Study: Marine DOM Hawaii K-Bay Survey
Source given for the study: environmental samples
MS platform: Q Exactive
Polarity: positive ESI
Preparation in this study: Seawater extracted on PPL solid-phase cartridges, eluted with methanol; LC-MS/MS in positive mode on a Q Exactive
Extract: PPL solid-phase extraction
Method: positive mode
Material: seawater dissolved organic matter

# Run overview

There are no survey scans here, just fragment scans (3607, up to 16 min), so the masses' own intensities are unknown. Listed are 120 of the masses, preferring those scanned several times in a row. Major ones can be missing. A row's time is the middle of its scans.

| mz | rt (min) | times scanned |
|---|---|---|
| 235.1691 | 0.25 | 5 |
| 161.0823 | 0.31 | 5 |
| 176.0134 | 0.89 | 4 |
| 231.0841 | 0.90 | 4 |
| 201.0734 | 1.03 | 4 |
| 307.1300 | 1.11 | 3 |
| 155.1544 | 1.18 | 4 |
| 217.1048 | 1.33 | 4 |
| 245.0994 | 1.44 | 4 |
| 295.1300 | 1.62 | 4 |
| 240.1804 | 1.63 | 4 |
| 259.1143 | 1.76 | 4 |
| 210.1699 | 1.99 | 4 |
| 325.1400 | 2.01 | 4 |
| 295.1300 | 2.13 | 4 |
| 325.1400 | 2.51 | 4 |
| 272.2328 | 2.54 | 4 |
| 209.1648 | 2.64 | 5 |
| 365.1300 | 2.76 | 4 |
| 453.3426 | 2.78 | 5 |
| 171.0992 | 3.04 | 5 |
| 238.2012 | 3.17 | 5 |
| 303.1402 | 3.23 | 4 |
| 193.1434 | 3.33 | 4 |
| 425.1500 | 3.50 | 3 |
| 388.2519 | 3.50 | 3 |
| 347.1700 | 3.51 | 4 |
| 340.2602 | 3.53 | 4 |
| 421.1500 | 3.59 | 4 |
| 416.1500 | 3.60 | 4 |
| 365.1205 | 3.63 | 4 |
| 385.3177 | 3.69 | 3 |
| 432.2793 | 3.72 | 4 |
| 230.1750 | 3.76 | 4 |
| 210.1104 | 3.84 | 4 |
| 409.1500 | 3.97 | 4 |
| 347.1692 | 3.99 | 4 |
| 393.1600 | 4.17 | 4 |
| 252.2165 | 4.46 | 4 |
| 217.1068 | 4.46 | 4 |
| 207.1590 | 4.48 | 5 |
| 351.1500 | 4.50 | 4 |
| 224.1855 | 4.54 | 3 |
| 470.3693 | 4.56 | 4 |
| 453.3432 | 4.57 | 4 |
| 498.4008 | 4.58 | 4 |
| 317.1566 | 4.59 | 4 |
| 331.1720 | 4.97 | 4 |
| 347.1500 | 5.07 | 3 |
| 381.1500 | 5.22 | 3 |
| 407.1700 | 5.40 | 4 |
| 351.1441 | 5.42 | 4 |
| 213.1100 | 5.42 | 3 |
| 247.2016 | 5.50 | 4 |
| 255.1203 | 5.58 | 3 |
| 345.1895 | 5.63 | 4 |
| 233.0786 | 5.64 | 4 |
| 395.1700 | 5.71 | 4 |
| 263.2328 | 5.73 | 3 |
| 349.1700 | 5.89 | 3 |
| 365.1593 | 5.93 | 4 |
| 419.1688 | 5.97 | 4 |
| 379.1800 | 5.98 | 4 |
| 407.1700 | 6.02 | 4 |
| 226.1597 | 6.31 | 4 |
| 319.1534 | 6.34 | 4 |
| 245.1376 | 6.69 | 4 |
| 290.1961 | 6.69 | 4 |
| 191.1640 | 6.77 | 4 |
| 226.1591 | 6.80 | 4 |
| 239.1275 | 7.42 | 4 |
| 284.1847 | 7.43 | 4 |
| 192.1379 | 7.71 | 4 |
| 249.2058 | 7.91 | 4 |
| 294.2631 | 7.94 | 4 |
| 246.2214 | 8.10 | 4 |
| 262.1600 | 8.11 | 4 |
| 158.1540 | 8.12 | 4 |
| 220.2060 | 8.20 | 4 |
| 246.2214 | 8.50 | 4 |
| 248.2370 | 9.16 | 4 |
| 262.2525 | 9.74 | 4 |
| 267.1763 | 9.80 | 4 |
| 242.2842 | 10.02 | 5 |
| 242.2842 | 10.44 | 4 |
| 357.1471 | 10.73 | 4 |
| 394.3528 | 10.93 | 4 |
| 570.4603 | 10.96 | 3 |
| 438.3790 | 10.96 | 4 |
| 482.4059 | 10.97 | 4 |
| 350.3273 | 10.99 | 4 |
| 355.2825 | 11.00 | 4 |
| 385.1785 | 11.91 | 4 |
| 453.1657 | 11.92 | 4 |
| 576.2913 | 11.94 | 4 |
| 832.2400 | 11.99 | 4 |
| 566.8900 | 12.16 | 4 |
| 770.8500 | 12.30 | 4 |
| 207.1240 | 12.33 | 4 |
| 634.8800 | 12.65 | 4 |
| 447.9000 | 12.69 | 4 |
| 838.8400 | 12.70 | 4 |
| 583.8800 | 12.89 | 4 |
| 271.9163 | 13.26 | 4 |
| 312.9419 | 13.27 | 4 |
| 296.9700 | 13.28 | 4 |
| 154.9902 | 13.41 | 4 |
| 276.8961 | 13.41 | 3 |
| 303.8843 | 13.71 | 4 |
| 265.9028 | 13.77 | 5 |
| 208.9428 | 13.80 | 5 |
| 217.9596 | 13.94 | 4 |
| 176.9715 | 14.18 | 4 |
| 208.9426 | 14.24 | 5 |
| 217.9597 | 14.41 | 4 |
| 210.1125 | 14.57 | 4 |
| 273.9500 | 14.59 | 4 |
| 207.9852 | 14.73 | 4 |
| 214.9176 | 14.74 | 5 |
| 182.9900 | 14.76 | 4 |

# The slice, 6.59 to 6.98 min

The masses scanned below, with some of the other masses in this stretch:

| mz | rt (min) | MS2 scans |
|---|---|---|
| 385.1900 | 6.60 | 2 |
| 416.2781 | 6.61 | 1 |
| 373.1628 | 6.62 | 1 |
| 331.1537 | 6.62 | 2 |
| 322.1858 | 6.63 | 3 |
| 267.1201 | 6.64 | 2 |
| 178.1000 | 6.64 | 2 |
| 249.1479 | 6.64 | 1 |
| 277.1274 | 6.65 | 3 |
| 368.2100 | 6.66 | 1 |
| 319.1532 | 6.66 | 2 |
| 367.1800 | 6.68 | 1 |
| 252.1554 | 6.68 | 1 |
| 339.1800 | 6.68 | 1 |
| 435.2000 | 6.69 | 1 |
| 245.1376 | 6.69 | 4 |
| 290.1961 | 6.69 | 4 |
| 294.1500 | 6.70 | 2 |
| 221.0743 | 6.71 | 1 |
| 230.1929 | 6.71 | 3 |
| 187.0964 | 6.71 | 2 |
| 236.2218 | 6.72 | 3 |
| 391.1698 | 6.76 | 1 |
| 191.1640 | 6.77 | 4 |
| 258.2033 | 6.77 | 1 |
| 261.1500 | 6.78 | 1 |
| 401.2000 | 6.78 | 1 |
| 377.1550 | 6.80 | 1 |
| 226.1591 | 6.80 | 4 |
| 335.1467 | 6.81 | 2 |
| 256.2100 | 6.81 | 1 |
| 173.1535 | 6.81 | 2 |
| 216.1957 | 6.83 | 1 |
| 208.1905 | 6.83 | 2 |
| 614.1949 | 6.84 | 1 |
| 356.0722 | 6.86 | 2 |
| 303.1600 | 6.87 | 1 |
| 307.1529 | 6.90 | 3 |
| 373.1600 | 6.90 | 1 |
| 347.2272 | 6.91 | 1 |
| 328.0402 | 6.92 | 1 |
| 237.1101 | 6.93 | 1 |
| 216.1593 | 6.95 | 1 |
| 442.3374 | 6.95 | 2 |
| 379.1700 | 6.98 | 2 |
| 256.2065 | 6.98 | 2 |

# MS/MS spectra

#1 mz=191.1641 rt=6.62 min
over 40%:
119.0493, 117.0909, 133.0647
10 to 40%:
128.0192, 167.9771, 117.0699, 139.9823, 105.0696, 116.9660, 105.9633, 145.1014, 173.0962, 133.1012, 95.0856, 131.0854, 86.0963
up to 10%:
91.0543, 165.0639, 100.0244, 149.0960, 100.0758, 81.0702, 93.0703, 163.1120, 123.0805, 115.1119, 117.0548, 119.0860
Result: No confident match or formula.

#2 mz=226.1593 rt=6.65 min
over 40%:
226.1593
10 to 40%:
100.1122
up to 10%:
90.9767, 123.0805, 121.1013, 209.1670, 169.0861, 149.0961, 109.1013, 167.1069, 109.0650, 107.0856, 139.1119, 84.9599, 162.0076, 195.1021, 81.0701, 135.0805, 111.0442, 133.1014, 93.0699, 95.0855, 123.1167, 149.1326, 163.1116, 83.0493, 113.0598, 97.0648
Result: Fragments with one fitting formula: 133.1014 C10H13+, 121.1013 C9H13+, 107.0856 C8H11+, 95.0855 C7H11+, 93.0699 C7H9+, 81.0701 C6H9+.

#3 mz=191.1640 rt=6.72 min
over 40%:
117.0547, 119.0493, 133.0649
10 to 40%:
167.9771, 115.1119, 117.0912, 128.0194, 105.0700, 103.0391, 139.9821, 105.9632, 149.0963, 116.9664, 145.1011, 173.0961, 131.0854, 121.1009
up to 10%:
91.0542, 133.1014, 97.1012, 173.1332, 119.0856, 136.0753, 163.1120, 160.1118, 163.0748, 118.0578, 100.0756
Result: Likely formula C10H22O3 ([M+H]+, ion C10H23O3+). Much of the strong signal is not assigned to this ion.

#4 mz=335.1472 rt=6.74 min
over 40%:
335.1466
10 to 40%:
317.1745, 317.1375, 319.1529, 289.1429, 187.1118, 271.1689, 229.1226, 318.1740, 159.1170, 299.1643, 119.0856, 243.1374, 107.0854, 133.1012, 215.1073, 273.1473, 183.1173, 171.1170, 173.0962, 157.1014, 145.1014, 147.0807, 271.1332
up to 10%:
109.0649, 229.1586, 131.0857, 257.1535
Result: Best ion formula, uncertain: C16H24NaO6+. (p = 0.74).
Assigned peaks:
  107.0854 = C8H11+
  109.0649 = C7H9O+
  119.0856 = C9H11+
  131.0857 = C10H11+
  133.1012 = C10H13+
  145.1014 = C11H13+ (loss of C5H11NaO6)
  147.0807 = C10H11O+ (loss of C6H13NaO5)
  157.1014 = C12H13+
  159.1170 = C12H15+ (loss of C4H9NaO6)
  171.1170 = C13H15+
  173.0962 = C12H13O+
  183.1173 = C14H15+
  187.1118 = C13H15O+
  215.1073 = C14H15O2+
  229.1226 = C15H17O2+
  243.1374 = C16H19O2+
  273.1473 = C15H22NaO3+ (loss of CH2O3)
  289.1429 = C15H22NaO4+ (loss of CH2O2)
  317.1375 = C16H22NaO5+ (loss of H2O)
  335.1466 = C16H24NaO6+ precursor

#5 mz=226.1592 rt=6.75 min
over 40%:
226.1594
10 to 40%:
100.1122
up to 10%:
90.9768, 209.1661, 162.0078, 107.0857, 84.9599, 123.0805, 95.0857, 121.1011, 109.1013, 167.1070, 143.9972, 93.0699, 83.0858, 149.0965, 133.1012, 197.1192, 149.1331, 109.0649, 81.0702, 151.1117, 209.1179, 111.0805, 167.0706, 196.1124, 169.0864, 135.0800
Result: Fragments with one fitting formula: 149.1331 C11H17+, 133.1012 C10H13+, 121.1011 C9H13+, 107.0857 C8H11+, 95.0857 C7H11+, 93.0699 C7H9+.

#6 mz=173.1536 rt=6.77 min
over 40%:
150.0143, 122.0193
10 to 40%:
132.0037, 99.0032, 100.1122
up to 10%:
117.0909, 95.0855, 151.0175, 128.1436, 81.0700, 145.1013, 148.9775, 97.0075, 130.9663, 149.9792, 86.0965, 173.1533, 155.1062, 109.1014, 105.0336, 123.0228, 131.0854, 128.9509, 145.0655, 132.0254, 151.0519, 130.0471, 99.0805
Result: Likely formula C10H20O2 ([M+H]+, ion C10H21O2+). Much of the strong signal is not assigned to this ion.

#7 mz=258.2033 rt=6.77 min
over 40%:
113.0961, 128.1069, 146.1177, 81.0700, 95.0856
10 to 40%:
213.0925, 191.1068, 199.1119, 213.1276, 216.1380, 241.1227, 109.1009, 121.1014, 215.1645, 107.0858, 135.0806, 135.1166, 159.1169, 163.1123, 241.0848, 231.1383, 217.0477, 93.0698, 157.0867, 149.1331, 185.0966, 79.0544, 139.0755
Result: Unknown.

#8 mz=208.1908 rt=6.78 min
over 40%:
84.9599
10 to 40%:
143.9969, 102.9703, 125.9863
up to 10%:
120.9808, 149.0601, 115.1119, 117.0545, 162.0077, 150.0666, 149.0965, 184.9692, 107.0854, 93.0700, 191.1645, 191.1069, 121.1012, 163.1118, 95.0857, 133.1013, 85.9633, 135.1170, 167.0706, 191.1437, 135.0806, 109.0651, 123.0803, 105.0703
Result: Best ion formula, uncertain: C10H26NO3+. This ion alone may not settle the call. Much of the strong signal is not assigned to this ion.

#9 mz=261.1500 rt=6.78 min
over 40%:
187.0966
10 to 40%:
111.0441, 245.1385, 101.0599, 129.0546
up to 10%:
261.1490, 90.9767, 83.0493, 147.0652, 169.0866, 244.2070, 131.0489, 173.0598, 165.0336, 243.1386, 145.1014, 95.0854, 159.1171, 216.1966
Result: Best ion formula, uncertain: C16H21O3+. Possibly formed in the source. Much of the strong signal is not assigned to this ion.

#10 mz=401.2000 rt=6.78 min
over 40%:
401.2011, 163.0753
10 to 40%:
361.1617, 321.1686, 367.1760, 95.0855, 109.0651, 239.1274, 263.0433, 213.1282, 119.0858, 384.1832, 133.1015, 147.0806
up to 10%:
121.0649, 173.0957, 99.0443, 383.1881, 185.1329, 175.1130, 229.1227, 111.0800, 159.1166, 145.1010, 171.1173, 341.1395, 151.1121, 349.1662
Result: Fragments with one fitting formula: 171.1173 C13H15+, 159.1166 C12H15+, 145.1010 C11H13+, 133.1015 C10H13+, 119.0858 C9H11+, 95.0855 C7H11+.

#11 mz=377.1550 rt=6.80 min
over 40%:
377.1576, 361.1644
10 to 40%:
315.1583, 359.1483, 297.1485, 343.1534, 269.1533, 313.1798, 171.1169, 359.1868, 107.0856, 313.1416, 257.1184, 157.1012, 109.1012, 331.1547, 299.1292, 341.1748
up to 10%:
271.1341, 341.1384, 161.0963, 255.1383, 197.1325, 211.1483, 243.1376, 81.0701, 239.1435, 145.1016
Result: Fragments with one fitting formula: 171.1169 C13H15+, 157.1012 C12H13+, 145.1016 C11H13+, 109.1012 C8H13+, 107.0856 C8H11+, 81.0701 C6H9+. Formula candidates: C18H26NaO7+ 0.28; C15H30KO8+ 0.18.

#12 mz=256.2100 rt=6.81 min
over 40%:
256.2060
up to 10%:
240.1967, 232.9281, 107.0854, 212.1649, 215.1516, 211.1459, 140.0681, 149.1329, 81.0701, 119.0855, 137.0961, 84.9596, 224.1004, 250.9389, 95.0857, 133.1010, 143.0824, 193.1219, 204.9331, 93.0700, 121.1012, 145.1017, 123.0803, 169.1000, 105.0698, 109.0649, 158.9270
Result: Fragments with one fitting formula: 95.0857 C7H11+, 81.0701 C6H9+.

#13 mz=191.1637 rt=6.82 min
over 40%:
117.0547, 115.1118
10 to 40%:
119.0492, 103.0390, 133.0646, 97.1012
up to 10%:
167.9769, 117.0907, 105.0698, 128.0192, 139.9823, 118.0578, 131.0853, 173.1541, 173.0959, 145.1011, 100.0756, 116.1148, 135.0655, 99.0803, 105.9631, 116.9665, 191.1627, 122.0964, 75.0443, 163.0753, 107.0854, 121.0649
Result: Best ion formula, uncertain: C10H23O3+. Much of the strong signal is not assigned to this ion.

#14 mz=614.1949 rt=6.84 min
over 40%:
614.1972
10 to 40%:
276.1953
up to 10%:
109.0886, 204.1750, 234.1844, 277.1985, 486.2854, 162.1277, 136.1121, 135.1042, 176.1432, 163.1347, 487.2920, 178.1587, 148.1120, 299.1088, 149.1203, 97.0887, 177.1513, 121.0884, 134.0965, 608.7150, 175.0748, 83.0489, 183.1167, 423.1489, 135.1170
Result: Fragments with one fitting formula: 162.1277 C11H16N+, 148.1120 C10H14N+, 136.1121 C9H14N+, 134.0965 C9H12N+.

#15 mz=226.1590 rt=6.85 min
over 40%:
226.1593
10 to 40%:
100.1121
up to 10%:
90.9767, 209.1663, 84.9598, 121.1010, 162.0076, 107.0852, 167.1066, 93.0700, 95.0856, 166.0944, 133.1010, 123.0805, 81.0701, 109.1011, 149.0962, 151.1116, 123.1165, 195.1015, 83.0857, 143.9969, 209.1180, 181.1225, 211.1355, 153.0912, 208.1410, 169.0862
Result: Fragments with one fitting formula: 133.1010 C10H13+, 121.1010 C9H13+, 107.0852 C8H11+, 95.0856 C7H11+, 93.0700 C7H9+, 81.0701 C6H9+.

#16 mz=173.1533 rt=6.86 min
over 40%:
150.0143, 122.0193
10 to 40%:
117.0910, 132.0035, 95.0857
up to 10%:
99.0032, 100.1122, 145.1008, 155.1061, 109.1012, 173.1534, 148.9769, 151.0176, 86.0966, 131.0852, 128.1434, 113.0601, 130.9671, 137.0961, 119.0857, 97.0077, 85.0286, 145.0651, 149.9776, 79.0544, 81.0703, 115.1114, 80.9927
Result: Likely formula C10H20O2 ([M+H]+, ion C10H21O2+). Much of the strong signal is not assigned to this ion.

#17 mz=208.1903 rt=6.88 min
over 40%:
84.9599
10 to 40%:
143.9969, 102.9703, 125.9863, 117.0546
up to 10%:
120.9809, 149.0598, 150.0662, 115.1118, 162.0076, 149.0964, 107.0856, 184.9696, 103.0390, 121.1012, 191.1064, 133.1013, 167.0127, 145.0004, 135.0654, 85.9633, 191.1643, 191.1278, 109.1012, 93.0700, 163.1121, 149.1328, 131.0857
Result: Best ion formula, uncertain: C10H26NO3+. This spectrum alone may not be enough to confirm it. Much of the strong signal is not assigned to this ion.

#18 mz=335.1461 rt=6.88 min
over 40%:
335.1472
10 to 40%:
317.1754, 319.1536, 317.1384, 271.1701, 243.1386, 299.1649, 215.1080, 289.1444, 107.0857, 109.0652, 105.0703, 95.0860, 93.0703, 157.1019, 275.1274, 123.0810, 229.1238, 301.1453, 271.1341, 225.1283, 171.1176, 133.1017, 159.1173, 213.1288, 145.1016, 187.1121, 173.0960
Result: Best ion formula, uncertain: C16H24NaO6+. (p = 0.74).
Assigned peaks:
  93.0703 = C7H9+
  95.0860 = C7H11+
  105.0703 = C8H9+
  107.0857 = C8H11+
  109.0652 = C7H9O+
  123.0810 = C8H11O+
  133.1017 = C10H13+
  145.1016 = C11H13+ (loss of C5H11NaO6)
  157.1019 = C12H13+
  159.1173 = C12H15+ (loss of C4H9NaO6)
  171.1176 = C13H15+
  173.0960 = C12H13O+
  187.1121 = C13H15O+
  213.1288 = C15H17O+
  215.1080 = C14H15O2+
  229.1238 = C15H17O2+
  243.1386 = C16H19O2+
  335.1472 = C16H24NaO6+ precursor

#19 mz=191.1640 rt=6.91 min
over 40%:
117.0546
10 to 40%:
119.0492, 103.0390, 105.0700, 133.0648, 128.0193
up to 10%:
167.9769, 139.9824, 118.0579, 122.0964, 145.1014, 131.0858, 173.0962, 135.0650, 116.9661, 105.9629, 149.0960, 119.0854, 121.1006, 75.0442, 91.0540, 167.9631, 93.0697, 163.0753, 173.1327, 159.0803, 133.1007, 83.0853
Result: Best ion formula, uncertain: C10H23O3+. A better scan would help confirm this. Much of the strong signal is not assigned to this ion.

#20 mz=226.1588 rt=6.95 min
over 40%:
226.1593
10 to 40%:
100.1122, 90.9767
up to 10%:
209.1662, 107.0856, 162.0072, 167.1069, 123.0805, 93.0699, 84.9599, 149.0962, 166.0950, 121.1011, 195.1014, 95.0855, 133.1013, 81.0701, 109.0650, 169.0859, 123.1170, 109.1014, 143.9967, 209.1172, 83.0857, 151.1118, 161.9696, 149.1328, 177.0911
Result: Fragments with one fitting formula: 133.1013 C10H13+, 121.1011 C9H13+, 109.1014 C8H13+, 107.0856 C8H11+, 95.0855 C7H11+, 93.0699 C7H9+, 83.0857 C6H11+, 81.0701 C6H9+.

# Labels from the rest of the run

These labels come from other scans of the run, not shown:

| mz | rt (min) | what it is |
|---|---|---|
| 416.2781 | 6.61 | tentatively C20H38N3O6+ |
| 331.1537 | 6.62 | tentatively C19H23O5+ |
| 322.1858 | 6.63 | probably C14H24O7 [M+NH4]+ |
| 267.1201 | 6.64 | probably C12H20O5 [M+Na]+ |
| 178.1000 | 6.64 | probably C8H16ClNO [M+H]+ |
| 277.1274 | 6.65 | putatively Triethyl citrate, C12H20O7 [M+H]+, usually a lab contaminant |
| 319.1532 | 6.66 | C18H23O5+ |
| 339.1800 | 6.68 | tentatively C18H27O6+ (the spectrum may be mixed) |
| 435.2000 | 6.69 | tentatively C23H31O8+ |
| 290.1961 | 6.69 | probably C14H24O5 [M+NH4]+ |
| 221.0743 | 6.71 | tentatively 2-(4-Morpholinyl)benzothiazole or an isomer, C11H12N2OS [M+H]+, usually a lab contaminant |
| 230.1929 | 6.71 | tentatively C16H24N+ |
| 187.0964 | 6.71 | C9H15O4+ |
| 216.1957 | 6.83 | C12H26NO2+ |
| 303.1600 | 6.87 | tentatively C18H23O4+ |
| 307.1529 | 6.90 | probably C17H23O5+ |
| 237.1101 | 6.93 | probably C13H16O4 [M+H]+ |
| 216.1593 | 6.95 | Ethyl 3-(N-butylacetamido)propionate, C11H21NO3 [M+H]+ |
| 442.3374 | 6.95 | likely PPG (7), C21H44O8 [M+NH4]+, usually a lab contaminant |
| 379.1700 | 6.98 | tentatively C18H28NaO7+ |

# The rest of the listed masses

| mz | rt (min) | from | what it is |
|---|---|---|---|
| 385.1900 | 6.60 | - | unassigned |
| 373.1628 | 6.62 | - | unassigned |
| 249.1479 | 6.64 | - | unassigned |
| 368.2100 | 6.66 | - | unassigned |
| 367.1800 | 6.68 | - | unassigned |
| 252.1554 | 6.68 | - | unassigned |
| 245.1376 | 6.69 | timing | probably [M+H]+ of the molecule that gives 267.1201 (C12H20O5) |
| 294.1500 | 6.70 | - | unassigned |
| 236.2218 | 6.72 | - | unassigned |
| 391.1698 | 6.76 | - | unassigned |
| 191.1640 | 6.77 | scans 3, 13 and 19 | probably C10H22O3 [M+H]+ (the spectrum may be mixed) |
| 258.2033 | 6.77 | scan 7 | unassigned |
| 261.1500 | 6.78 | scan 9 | tentatively C16H21O3+ (the spectrum may be mixed) |
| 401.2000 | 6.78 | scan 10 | unassigned |
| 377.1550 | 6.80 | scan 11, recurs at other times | unassigned (perhaps background, or a peak's tail) |
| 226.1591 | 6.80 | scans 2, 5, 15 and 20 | unassigned |
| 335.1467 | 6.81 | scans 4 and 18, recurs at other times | tentatively C16H24NaO6+ (perhaps background, or a peak's tail) |
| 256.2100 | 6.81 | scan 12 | unassigned |
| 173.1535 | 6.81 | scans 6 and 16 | probably C10H20O2 [M+H]+ (the spectrum may be mixed) |
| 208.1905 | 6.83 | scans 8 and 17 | tentatively C10H26NO3+ (the spectrum may be mixed) |
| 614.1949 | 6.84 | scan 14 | unassigned |
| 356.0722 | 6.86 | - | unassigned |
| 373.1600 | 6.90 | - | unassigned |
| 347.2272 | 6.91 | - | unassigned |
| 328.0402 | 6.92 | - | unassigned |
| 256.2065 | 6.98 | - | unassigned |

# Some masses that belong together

- At 6.64 min, 2 masses probably come from one molecule, C12H20O5: 267.1201 [M+Na]+ and 245.1376 [M+H]+.